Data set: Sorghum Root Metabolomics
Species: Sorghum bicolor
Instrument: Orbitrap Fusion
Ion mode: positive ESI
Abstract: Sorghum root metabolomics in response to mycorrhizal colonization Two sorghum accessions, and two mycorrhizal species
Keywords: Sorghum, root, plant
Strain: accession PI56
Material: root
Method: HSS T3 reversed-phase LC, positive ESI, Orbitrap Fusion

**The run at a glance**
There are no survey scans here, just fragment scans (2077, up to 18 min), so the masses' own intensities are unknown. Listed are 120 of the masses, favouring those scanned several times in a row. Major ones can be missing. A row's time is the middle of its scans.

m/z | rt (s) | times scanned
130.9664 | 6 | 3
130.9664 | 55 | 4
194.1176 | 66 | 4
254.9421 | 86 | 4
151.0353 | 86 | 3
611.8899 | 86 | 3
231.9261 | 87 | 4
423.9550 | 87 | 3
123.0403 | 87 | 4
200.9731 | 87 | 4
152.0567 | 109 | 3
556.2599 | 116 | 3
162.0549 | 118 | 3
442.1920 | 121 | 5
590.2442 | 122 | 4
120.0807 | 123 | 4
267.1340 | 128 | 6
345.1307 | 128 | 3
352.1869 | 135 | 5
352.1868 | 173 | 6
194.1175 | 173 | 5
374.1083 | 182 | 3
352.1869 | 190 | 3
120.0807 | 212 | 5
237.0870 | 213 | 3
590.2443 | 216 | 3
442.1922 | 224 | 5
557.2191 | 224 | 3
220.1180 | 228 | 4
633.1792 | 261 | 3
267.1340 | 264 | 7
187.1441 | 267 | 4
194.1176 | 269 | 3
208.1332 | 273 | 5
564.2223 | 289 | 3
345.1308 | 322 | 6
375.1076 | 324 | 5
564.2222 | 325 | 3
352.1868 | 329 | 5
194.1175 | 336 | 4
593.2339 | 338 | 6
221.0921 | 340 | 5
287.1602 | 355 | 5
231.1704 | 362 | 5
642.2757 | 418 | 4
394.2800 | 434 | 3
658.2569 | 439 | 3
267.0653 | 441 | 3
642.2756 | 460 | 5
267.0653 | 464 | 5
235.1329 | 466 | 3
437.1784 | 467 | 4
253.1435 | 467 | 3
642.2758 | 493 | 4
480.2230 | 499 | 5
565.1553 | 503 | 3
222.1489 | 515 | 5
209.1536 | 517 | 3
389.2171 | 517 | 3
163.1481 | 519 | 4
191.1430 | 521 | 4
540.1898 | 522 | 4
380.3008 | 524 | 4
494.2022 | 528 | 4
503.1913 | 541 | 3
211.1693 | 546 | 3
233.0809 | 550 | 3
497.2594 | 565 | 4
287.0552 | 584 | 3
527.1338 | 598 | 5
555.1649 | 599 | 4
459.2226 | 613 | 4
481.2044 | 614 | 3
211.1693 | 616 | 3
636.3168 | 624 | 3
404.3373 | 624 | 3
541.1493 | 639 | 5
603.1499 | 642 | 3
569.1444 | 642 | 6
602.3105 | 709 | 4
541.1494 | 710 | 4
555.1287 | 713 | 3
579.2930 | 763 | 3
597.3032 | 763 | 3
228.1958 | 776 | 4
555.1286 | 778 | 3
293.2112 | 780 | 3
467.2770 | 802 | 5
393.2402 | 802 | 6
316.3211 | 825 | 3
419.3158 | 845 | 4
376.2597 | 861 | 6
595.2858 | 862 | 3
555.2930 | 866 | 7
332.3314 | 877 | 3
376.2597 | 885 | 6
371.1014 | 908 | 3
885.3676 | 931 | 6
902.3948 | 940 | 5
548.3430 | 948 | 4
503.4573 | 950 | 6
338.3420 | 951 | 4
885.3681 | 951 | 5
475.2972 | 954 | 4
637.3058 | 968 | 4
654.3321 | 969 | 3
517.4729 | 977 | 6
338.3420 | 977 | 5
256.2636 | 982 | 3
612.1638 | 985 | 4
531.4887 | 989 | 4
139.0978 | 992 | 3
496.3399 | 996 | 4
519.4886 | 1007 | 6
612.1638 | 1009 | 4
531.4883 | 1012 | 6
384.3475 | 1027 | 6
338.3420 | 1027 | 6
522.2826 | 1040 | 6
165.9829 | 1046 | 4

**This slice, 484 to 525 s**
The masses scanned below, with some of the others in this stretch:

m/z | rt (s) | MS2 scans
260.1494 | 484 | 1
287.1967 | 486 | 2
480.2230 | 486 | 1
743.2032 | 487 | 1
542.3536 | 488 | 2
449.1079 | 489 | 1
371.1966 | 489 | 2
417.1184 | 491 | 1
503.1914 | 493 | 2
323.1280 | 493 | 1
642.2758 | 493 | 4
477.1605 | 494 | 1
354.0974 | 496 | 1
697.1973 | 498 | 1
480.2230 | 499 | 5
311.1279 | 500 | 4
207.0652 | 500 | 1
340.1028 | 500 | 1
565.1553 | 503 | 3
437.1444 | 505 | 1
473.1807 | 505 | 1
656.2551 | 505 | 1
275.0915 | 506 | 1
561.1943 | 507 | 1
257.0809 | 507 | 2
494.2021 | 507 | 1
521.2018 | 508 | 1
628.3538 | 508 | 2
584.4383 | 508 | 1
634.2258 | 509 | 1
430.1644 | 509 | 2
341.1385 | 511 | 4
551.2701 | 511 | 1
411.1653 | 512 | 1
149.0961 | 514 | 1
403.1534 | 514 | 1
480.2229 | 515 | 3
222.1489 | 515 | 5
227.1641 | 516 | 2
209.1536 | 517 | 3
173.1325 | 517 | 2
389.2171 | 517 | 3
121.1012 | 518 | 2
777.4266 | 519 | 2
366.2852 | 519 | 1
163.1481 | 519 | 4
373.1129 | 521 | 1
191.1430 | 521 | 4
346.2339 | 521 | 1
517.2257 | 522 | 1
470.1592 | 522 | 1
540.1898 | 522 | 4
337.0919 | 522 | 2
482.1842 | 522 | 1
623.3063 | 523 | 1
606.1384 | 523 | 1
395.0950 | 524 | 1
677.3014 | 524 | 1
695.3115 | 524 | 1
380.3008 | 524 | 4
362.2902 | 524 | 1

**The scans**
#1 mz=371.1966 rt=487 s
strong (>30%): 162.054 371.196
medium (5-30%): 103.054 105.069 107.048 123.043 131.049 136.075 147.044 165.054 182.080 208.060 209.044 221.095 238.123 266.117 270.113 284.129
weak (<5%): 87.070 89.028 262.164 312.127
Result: Composition C21H27N2O4+; not identified further. (p = 0.99).
Assigned peaks:
371.196 = C21H27N2O4+ precursor
284.129 = C20H16N2+•
266.117 = C17H16NO2+
221.095 = C16H13O+
208.060 = C10H10NO4+
182.080 = C9H12NO3+
165.054 = C9H9O3+
162.054 = C9H8NO2+
147.044 = C9H7O2+
136.075 = C8H10NO+
131.049 = C9H7O+
123.043 = C7H7O2+
107.048 = C7H7O+
105.069 = C8H9+
103.054 = C8H7+

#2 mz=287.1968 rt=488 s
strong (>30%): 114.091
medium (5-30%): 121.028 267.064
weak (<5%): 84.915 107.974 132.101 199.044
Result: C14H27N2O4+; most likely C14H26N2O4 as [M+H]+. No structure assigned. (p = 0.96).
Possible structures for C14H26N2O4 [M+H]+ (probability):
6-(6-acetamidohexanoylamino)hexanoic acid, CC(=O)NCCCCCC(=O)NCCCCCC(=O)O: 41%
2-(6-acetamidohexanoylamino)-4-methylpentanoic acid, CC(=O)NCCCCCC(=O)NC(CC(C)C)C(=O)O: 8%
CC(=O)NCCCCNC(=O)CCCCCCC(=O)O (in silico): 4%
other: 47%
Assigned peaks:
132.101 = C6H14NO2+
121.028 = C7H5O2+
114.091 = C6H12NO+

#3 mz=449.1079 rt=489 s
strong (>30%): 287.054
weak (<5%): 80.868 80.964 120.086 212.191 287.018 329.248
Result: Composition C21H21O11+; not identified further. (p = 0.99). Likely class: Flavonoids.
Assigned peaks:
287.054 = C15H11O6+

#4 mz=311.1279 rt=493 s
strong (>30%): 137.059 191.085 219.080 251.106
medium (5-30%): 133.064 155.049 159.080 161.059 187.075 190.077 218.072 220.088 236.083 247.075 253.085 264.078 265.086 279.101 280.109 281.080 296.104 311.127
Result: Composition C19H19O4+; not identified further. (p = 1.00).
Assigned peaks:
311.127 = C19H19O4+ precursor
296.104 = C18H16O4+•
281.080 = C17H13O4+ loss of C2H6
279.101 = C18H15O3+ loss of CH4O
265.086 = C17H13O3+ loss of C2H6O
264.078 = C17H12O3+•
253.085 = C16H13O3+ loss of C3H6O
251.106 = C17H15O2+ loss of C2H4O2
247.075 = C17H11O2+
236.083 = C16H12O2+•
219.080 = C16H11O+ loss of C3H8O3
218.072 = C16H10O+•
191.085 = C15H11+
187.075 = C12H11O2+
161.059 = C10H9O2+
159.080 = C11H11O+
155.049 = C11H7O+
137.059 = C8H9O2+
133.064 = C9H9O+

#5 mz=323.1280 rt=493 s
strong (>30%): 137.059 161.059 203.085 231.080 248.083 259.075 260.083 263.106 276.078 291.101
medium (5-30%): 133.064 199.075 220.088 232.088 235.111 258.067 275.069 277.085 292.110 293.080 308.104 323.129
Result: Composition C20H19O4+; not identified further. (p = 1.00).
Assigned peaks:
323.129 = C20H19O4+ precursor
308.104 = C19H16O4+•
293.080 = C18H13O4+ loss of C2H6
291.101 = C19H15O3+ loss of CH4O
277.085 = C18H13O3+ loss of C2H6O
275.069 = C18H11O3+
263.106 = C18H15O2+ loss of C2H4O2
260.083 = C18H12O2+•
259.075 = C18H11O2+
248.083 = C17H12O2+•
235.111 = C17H15O+ loss of C3H4O3
231.080 = C17H11O+ loss of C3H8O3
220.088 = C16H12O+•
203.085 = C16H11+
199.075 = C13H11O2+
161.059 = C10H9O2+
137.059 = C8H9O2+
133.064 = C9H9O+

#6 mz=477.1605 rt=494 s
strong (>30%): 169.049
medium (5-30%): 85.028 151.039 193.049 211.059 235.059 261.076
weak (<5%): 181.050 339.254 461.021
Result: C20H29O13+; most likely C20H28O13 as [M+H]+. No structure assigned. (p = 0.93). Likely class: Organooxygen compounds.
Possible structures for C20H28O13 [M+H]+ (probability):
CC(=O)c1c(O)cc(OC2OC(CO)C(O)C(O)C2OC2OC(C)C(O)C(O)C2O)cc1O: 11%
CC(=O)c1c(O)cc(OC2OC(COC3OC(C)C(O)C(O)C3O)C(O)C(O)C2O)cc1O (in silico): 9%
other: 80%
Assigned peaks:
235.059 = C12H11O5+
211.059 = C10H11O5+
193.049 = C10H9O4+
169.049 = C8H9O4+
151.039 = C8H7O3+
85.028 = C4H5O2+

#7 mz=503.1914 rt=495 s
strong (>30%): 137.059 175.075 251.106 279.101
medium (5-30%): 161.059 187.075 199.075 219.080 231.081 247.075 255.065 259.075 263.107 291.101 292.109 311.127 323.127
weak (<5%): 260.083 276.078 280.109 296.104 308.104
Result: Composition C26H31O10+; not identified further. (p = 1.00).
Assigned peaks:
323.127 = C20H19O4+
311.127 = C19H19O4+
291.101 = C19H15O3+
259.075 = C18H11O2+
255.065 = C15H11O4+
251.106 = C17H15O2+
247.075 = C17H11O2+
219.080 = C16H11O+
199.075 = C13H11O2+
187.075 = C12H11O2+
175.075 = C11H11O2+
161.059 = C10H9O2+
137.059 = C8H9O2+

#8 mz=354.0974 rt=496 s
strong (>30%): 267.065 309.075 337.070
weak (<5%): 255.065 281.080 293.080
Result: Composition C19H16NO6+; not identified further. (p = 0.98).
Assigned peaks:
309.075 = C18H13O5+ loss of CH3NO
267.065 = C16H11O4+ loss of C3H5NO2

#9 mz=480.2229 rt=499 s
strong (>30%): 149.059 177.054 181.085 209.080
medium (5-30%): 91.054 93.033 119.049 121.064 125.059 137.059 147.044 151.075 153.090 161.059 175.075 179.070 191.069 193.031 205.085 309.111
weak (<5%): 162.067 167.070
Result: C24H34NO9+; most likely C24H30O9 as [M+NH4]+. No structure assigned. (p = 0.94).
Assigned peaks:
209.080 = C11H13O4+
205.085 = C12H13O3+
191.069 = C11H11O3+
181.085 = C10H13O3+
179.070 = C10H11O3+
177.054 = C10H9O3+
175.075 = C11H11O2+
167.070 = C9H11O3+
161.059 = C10H9O2+
153.090 = C9H13O2+
151.075 = C9H11O2+
149.059 = C9H9O2+
147.044 = C9H7O2+
137.059 = C8H9O2+
125.059 = C7H9O2+
121.064 = C8H9O+
119.049 = C8H7O+
93.033 = C6H5O+
91.054 = C7H7+

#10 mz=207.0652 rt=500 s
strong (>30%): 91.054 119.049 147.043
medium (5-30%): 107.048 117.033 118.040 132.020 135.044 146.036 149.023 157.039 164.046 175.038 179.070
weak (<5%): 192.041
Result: Composition C11H11O4+; not identified further. (p = 1.00). Likely class: Cinnamic acids and derivatives.
Assigned peaks:
179.070 = C10H11O3+ loss of CO
175.038 = C10H7O3+ loss of CH4O
164.046 = C9H8O3+•
149.023 = C8H5O3+ loss of C3H6O
147.043 = C9H7O2+ loss of C2H4O2
135.044 = C8H7O2+ loss of C3H4O2
119.049 = C8H7O+ loss of C3H4O3
117.033 = C8H5O+ loss of C3H6O3
107.048 = C7H7O+
91.054 = C7H7+

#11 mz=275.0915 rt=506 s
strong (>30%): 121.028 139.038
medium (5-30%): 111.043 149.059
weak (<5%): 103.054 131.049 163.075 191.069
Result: Neutral formula C15H14O5 ([M+H]+); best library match Afzelechin, SMILES Oc1ccc(C2Oc3cc(O)cc(O)c3CC2O)cc1.
Assigned peaks:
163.075 = C10H11O2+
149.059 = C9H9O2+
139.038 = C7H7O3+
131.049 = C9H7O+
121.028 = C7H5O2+
111.043 = C6H7O2+
103.054 = C8H7+

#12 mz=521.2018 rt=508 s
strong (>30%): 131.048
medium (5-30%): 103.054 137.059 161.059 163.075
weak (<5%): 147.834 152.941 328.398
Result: Composition C26H33O11+; not identified further. (p = 1.00).
Assigned peaks:
163.075 = C10H11O2+
161.059 = C10H9O2+
137.059 = C8H9O2+
131.048 = C9H7O+
103.054 = C8H7+

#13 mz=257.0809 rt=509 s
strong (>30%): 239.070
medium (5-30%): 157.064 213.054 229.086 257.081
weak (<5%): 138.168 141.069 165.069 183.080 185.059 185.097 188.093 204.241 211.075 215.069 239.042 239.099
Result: Composition C15H13O4+; not identified further. (p = 1.00).
Assigned peaks:
257.081 = C15H13O4+ precursor
239.070 = C15H11O3+ loss of H2O
229.086 = C14H13O3+ loss of CO
213.054 = C13H9O3+ loss of C2H4O
211.075 = C14H11O2+ loss of CH2O2
185.059 = C12H9O2+ loss of C3H4O2
157.064 = C11H9O+

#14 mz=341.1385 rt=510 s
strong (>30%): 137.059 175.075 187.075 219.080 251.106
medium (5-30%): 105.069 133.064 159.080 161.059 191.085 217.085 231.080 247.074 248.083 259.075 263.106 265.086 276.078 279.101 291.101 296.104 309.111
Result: Composition C20H21O5+; not identified further. (p = 1.00).
Assigned peaks:
309.111 = C19H17O4+ loss of CH4O
291.101 = C19H15O3+
279.101 = C18H15O3+ loss of C2H6O2
276.078 = C18H12O3+•
263.106 = C18H15O2+ loss of C2H6O3
259.075 = C18H11O2+
251.106 = C17H15O2+ loss of C3H6O3
248.083 = C17H12O2+•
247.074 = C17H11O2+
231.080 = C17H11O+
219.080 = C16H11O+
217.085 = C13H13O3+
191.085 = C15H11+
187.075 = C12H11O2+
175.075 = C11H11O2+
161.059 = C10H9O2+
159.080 = C11H11O+
137.059 = C8H9O2+
133.064 = C9H9O+
105.069 = C8H9+

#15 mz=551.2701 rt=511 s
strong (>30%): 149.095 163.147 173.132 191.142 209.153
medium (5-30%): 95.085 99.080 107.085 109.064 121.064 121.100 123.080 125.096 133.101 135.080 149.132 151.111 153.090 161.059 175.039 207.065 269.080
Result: Composition C25H43O13+; not identified further. (p = 1.00).
Assigned peaks:
269.080 = C16H13O4+
209.153 = C13H21O2+
207.065 = C11H11O4+
191.142 = C13H19O+
175.039 = C10H7O3+
173.132 = C13H17+
163.147 = C12H19+
161.059 = C10H9O2+
153.090 = C9H13O2+
151.111 = C10H15O+
149.132 = C11H17+
149.095 = C10H13O+
135.080 = C9H11O+
133.101 = C10H13+
125.096 = C8H13O+
123.080 = C8H11O+
121.100 = C9H13+
121.064 = C8H9O+
109.064 = C7H9O+
107.085 = C8H11+
99.080 = C6H11O+
95.085 = C7H11+

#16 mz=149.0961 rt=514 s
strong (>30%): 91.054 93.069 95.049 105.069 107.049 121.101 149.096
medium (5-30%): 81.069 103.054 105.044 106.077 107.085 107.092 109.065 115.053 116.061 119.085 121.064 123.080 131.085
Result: Composition C10H13O+; not identified further. (p = 1.00).
Assigned peaks:
149.096 = C10H13O+ precursor
131.085 = C10H11+ loss of H2O
123.080 = C8H11O+ loss of C2H2
121.101 = C9H13+ loss of CO
121.064 = C8H9O+ loss of C2H4
119.085 = C9H11+ loss of CH2O
116.061 = C9H8+•
115.053 = C9H7+
109.065 = C7H9O+ loss of C3H4
107.085 = C8H11+ loss of C2H2O
107.049 = C7H7O+ loss of C3H6
106.077 = C8H10+•
105.069 = C8H9+ loss of C2H4O
103.054 = C8H7+ loss of C2H6O
95.049 = C6H7O+ loss of C4H6
93.069 = C7H9+ loss of C3H4O
91.054 = C7H7+ loss of C3H6O
81.069 = C6H9+ loss of C4H4O

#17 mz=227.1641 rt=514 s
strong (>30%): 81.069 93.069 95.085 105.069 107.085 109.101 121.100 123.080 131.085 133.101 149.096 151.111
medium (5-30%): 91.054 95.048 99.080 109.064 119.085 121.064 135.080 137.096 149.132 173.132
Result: C13H23O3+; most likely C13H22O3 as [M+H]+. No structure assigned. (p = 0.98).
Assigned peaks:
173.132 = C13H17+ loss of 3 H2O
151.111 = C10H15O+ loss of C3H8O2
149.132 = C11H17+ loss of C2H6O3
149.096 = C10H13O+
137.096 = C9H13O+ loss of C4H10O2
133.101 = C10H13+
131.085 = C10H11+
123.080 = C8H11O+
121.100 = C9H13+
121.064 = C8H9O+
119.085 = C9H11+
109.101 = C8H13+
109.064 = C7H9O+
107.085 = C8H11+
105.069 = C8H9+
99.080 = C6H11O+
95.085 = C7H11+
95.048 = C6H7O+
93.069 = C7H9+
91.054 = C7H7+
81.069 = C6H9+

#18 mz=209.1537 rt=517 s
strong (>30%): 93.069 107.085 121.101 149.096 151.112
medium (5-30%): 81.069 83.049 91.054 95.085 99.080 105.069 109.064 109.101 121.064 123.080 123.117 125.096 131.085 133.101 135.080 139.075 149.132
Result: Comes out with scan 17, and together they fit one molecule, C13H22O3, as [M+H]+ there and [M+H-H2O]+ here. So this ion is probably C13H21O2+.
Assigned peaks:
151.112 = C10H15O+ loss of C3H6O
149.132 = C11H17+ loss of C2H4O2
149.096 = C10H13O+ loss of C3H8O
139.075 = C8H11O2+ loss of C5H10
135.080 = C9H11O+ loss of C4H10O
133.101 = C10H13+ loss of C3H8O2
131.085 = C10H11+
125.096 = C8H13O+ loss of C5H8O
123.117 = C9H15+ loss of C4H6O2
123.080 = C8H11O+ loss of C5H10O
121.101 = C9H13+ loss of C4H8O2
121.064 = C8H9O+ loss of C5H12O
109.101 = C8H13+
109.064 = C7H9O+
107.085 = C8H11+
105.069 = C8H9+
99.080 = C6H11O+
95.085 = C7H11+
93.069 = C7H9+
91.054 = C7H7+
83.049 = C5H7O+
81.069 = C6H9+

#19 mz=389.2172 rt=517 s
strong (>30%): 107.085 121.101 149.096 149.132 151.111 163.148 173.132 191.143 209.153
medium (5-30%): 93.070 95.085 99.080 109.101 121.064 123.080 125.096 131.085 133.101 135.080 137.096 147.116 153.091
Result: C19H33O8+; most likely C19H32O8 as [M+H]+. No structure assigned. (p = 0.97). Likely class: Fatty Acyls.
Assigned peaks:
209.153 = C13H21O2+
191.143 = C13H19O+
173.132 = C13H17+
163.148 = C12H19+
153.091 = C9H13O2+
151.111 = C10H15O+
149.132 = C11H17+
149.096 = C10H13O+
147.116 = C11H15+
137.096 = C9H13O+
135.080 = C9H11O+
133.101 = C10H13+
131.085 = C10H11+
125.096 = C8H13O+
123.080 = C8H11O+
121.101 = C9H13+
121.064 = C8H9O+
109.101 = C8H13+
107.085 = C8H11+
99.080 = C6H11O+
95.085 = C7H11+
93.070 = C7H9+

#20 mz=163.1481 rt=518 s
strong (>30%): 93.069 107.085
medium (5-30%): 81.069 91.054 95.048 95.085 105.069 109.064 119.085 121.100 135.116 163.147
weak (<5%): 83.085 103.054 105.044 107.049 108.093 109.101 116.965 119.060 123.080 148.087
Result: Composition C12H19+; not identified further. (p = 1.00).
Assigned peaks:
163.147 = C12H19+ precursor
135.116 = C10H15+ loss of C2H4
121.100 = C9H13+ loss of C3H6
119.085 = C9H11+ loss of C3H8
107.085 = C8H11+ loss of C4H8
105.069 = C8H9+ loss of C4H10
95.085 = C7H11+ loss of C5H8
93.069 = C7H9+ loss of C5H10
91.054 = C7H7+ loss of C5H12
81.069 = C6H9+ loss of C6H10

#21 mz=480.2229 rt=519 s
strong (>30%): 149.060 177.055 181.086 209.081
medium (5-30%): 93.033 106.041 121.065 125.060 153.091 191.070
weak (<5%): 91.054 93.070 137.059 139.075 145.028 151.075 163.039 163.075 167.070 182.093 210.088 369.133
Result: C24H34NO9+; most likely C24H30O9 as [M+NH4]+. No structure assigned. (p = 0.97).
Assigned peaks:
209.081 = C11H13O4+
191.070 = C11H11O3+
181.086 = C10H13O3+
177.055 = C10H9O3+
167.070 = C9H11O3+
153.091 = C9H13O2+
151.075 = C9H11O2+
149.060 = C9H9O2+
125.060 = C7H9O2+
121.065 = C8H9O+
93.033 = C6H5O+

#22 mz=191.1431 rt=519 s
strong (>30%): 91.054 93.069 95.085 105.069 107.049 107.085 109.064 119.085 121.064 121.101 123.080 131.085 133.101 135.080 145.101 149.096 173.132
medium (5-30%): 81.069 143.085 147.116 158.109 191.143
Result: Comes out with scan 17, and together they fit one molecule, C13H22O3, as [M+H]+ there and [M+H-2H2O]+ here. So this ion is probably C13H19O+.
Assigned peaks:
191.143 = C13H19O+ precursor
173.132 = C13H17+ loss of H2O
158.109 = C12H14+•
149.096 = C10H13O+ loss of C3H6
147.116 = C11H15+ loss of C2H4O
145.101 = C11H13+ loss of C2H6O
143.085 = C11H11+
135.080 = C9H11O+ loss of C4H8
133.101 = C10H13+ loss of C3H6O
131.085 = C10H11+ loss of C3H8O
123.080 = C8H11O+ loss of C5H8
121.101 = C9H13+ loss of C4H6O
121.064 = C8H9O+ loss of C5H10
119.085 = C9H11+ loss of C4H8O
109.064 = C7H9O+ loss of C6H10
107.085 = C8H11+ loss of C5H8O
107.049 = C7H7O+ loss of C6H12
105.069 = C8H9+ loss of C5H10O
95.085 = C7H11+ loss of C6H8O
93.069 = C7H9+ loss of C6H10O
91.054 = C7H7+
81.069 = C6H9+

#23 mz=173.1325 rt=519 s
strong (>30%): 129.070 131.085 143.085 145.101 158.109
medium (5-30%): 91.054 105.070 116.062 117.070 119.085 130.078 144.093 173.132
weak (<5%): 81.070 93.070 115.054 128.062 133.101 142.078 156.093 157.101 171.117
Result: Composition C13H17+; not identified further. (p = 1.00).
Assigned peaks:
173.132 = C13H17+ precursor
158.109 = C12H14+•
145.101 = C11H13+ loss of C2H4
144.093 = C11H12+•
143.085 = C11H11+ loss of C2H6
133.101 = C10H13+ loss of C3H4
131.085 = C10H11+ loss of C3H6
129.070 = C10H9+ loss of C3H8
119.085 = C9H11+ loss of C4H6
117.070 = C9H9+ loss of C4H8
115.054 = C9H7+ loss of C4H10
105.070 = C8H9+ loss of C5H8
91.054 = C7H7+ loss of C6H10

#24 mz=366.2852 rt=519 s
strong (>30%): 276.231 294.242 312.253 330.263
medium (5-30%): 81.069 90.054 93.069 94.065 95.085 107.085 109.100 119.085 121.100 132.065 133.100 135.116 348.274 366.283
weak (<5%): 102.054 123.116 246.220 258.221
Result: Composition C18H40NO6+; not identified further. (p = 0.98).
Assigned peaks:
366.283 = C18H40NO6+ precursor
330.263 = C18H36NO4+ loss of 2 H2O
312.253 = C18H34NO3+ loss of 3 H2O
294.242 = C18H32NO2+
276.231 = C18H30NO+
246.220 = C17H28N+
135.116 = C10H15+
133.100 = C10H13+
132.065 = C5H10NO3+
123.116 = C9H15+
121.100 = C9H13+
119.085 = C9H11+
109.100 = C8H13+
107.085 = C8H11+
102.054 = C4H8NO2+
95.085 = C7H11+
94.065 = C6H8N+
93.069 = C7H9+
90.054 = C3H8NO2+
81.069 = C6H9+

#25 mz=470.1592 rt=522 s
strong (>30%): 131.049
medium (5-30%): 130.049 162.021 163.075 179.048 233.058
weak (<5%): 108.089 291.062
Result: C20H28N3O8S+; most likely C20H27N3O8S as [M+H]+. No structure assigned. (p = 0.97). Likely class: Carboxylic acids and derivatives.
Possible structures for C20H27N3O8S [M+H]+ (probability):
COc1cc(C=CCSCC(NC(=O)CCC(N)C(=O)O)C(=O)NCC(=O)O)ccc1O: 23%
COc1cc(C=CCNC(CCC(=O)NC(CS)C(=O)NCC(=O)O)C(=O)O)ccc1O (in silico): 5%
other: 72%
Assigned peaks:
163.075 = C10H11O2+
162.021 = C5H8NO3S+
131.049 = C9H7O+
130.049 = C5H8NO3+

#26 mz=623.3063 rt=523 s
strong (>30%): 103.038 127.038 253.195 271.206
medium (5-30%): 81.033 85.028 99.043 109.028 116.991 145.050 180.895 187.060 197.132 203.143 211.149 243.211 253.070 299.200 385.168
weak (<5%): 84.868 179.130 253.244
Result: Composition C32H47O12+; not identified further. (p = 0.95).
Assigned peaks:
385.168 = C15H29O11+
299.200 = C20H27O2+
253.070 = C12H13O6+
203.143 = C14H19O+
197.132 = C15H17+
187.060 = C8H11O5+
127.038 = C6H7O3+
109.028 = C6H5O2+
103.038 = C4H7O3+
99.043 = C5H7O2+
85.028 = C4H5O2+
81.033 = C5H5O+

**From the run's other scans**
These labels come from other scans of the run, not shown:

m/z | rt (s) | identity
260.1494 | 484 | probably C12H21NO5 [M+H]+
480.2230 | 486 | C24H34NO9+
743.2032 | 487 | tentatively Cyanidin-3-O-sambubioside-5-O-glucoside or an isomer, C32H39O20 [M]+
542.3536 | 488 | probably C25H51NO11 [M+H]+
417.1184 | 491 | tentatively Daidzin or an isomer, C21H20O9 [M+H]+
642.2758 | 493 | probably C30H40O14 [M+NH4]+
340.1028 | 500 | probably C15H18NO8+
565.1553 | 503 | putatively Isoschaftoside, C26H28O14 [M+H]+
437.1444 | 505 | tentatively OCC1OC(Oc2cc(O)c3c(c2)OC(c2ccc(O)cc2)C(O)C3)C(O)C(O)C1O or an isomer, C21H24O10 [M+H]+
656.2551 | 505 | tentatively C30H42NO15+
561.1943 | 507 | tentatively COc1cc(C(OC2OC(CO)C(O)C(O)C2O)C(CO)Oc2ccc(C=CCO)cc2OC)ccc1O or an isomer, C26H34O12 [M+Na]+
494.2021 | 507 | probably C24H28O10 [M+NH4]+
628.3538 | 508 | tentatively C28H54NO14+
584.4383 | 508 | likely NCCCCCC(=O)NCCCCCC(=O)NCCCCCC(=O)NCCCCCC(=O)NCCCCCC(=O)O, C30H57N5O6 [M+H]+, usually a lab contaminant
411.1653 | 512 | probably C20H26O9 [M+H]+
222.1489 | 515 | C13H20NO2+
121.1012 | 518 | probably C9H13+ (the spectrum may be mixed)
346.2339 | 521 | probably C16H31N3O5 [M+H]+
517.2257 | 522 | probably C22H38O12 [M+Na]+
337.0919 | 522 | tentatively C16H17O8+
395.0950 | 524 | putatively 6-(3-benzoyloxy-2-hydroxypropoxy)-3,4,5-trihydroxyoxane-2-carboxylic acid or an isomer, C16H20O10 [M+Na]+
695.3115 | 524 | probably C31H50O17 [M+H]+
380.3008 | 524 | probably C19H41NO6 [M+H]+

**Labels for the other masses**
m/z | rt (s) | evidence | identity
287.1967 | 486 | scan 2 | probably C14H26N2O4 [M+H]+
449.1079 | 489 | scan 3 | C21H21O11+
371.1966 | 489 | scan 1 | C21H27N2O4+
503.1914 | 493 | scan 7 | C26H31O10+
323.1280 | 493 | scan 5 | C20H19O4+
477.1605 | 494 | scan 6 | probably C20H28O13 [M+H]+
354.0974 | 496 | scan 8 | C19H16NO6+
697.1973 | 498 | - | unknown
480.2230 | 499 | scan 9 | probably C24H30O9 [M+NH4]+
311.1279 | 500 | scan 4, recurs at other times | C19H19O4+ (perhaps background, or a peak's tail)
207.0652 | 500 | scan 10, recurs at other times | C11H11O4+ (perhaps background, or a peak's tail)
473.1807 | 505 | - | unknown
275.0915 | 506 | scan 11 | putatively Afzelechin, C15H14O5 [M+H]+
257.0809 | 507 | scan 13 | C15H13O4+
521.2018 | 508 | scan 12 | C26H33O11+
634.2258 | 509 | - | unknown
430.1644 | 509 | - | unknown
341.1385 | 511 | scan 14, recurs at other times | C20H21O5+ (perhaps background, or a peak's tail)
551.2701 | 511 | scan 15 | C25H43O13+
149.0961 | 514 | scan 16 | C10H13O+
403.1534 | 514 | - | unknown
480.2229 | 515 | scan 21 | probably C24H30O9 [M+NH4]+
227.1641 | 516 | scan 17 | probably C13H22O3 [M+H]+
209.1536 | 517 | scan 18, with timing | probably [M+H-H2O]+ of the molecule that gives 227.1641 (C13H22O3)
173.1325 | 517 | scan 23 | C13H17+
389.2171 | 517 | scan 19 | probably C19H32O8 [M+H]+
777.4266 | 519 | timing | probably [2M+H]+ of the molecule that gives 389.2171 (C19H32O8)
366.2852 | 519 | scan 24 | C18H40NO6+
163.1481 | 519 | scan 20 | C12H19+
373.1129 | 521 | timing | probably [M+H]+ of the molecule that gives 395.0950 (C16H20O10)
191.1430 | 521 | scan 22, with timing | probably [M+H-2H2O]+ of the molecule that gives 227.1641 (C13H22O3)
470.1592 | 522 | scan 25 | probably C20H27N3O8S [M+H]+
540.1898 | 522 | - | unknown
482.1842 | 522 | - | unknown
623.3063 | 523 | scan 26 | C32H47O12+
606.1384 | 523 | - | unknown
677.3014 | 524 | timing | probably [M+H-H2O]+ of the molecule that gives 695.3115 (C31H50O17)
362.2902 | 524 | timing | probably [M+H-H2O]+ of the molecule that gives 380.3008 (C19H41NO6)

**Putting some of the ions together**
- At 516 s, 3 masses probably come from one molecule, C13H22O3: 227.1641 [M+H]+, 209.1536 [M+H-H2O]+ and 191.1430 [M+H-2H2O]+.
- At 517 s, 2 masses probably come from one molecule, C19H32O8: 389.2171 [M+H]+ and 777.4266 [2M+H]+.
- At 524 s, 2 masses probably come from one molecule, putatively 6-(3-benzoyloxy-2-hydroxypropoxy)-3,4,5-trihydroxyoxane-2-carboxylic acid or an isomer (C16H20O10): 395.0950 [M+Na]+ and 373.1129 [M+H]+.
- At 524 s, 2 masses probably come from one molecule, C31H50O17: 695.3115 [M+H]+ and 677.3014 [M+H-H2O]+.
- At 524 s, 2 masses probably come from one molecule, C19H41NO6: 380.3008 [M+H]+ and 362.2902 [M+H-H2O]+.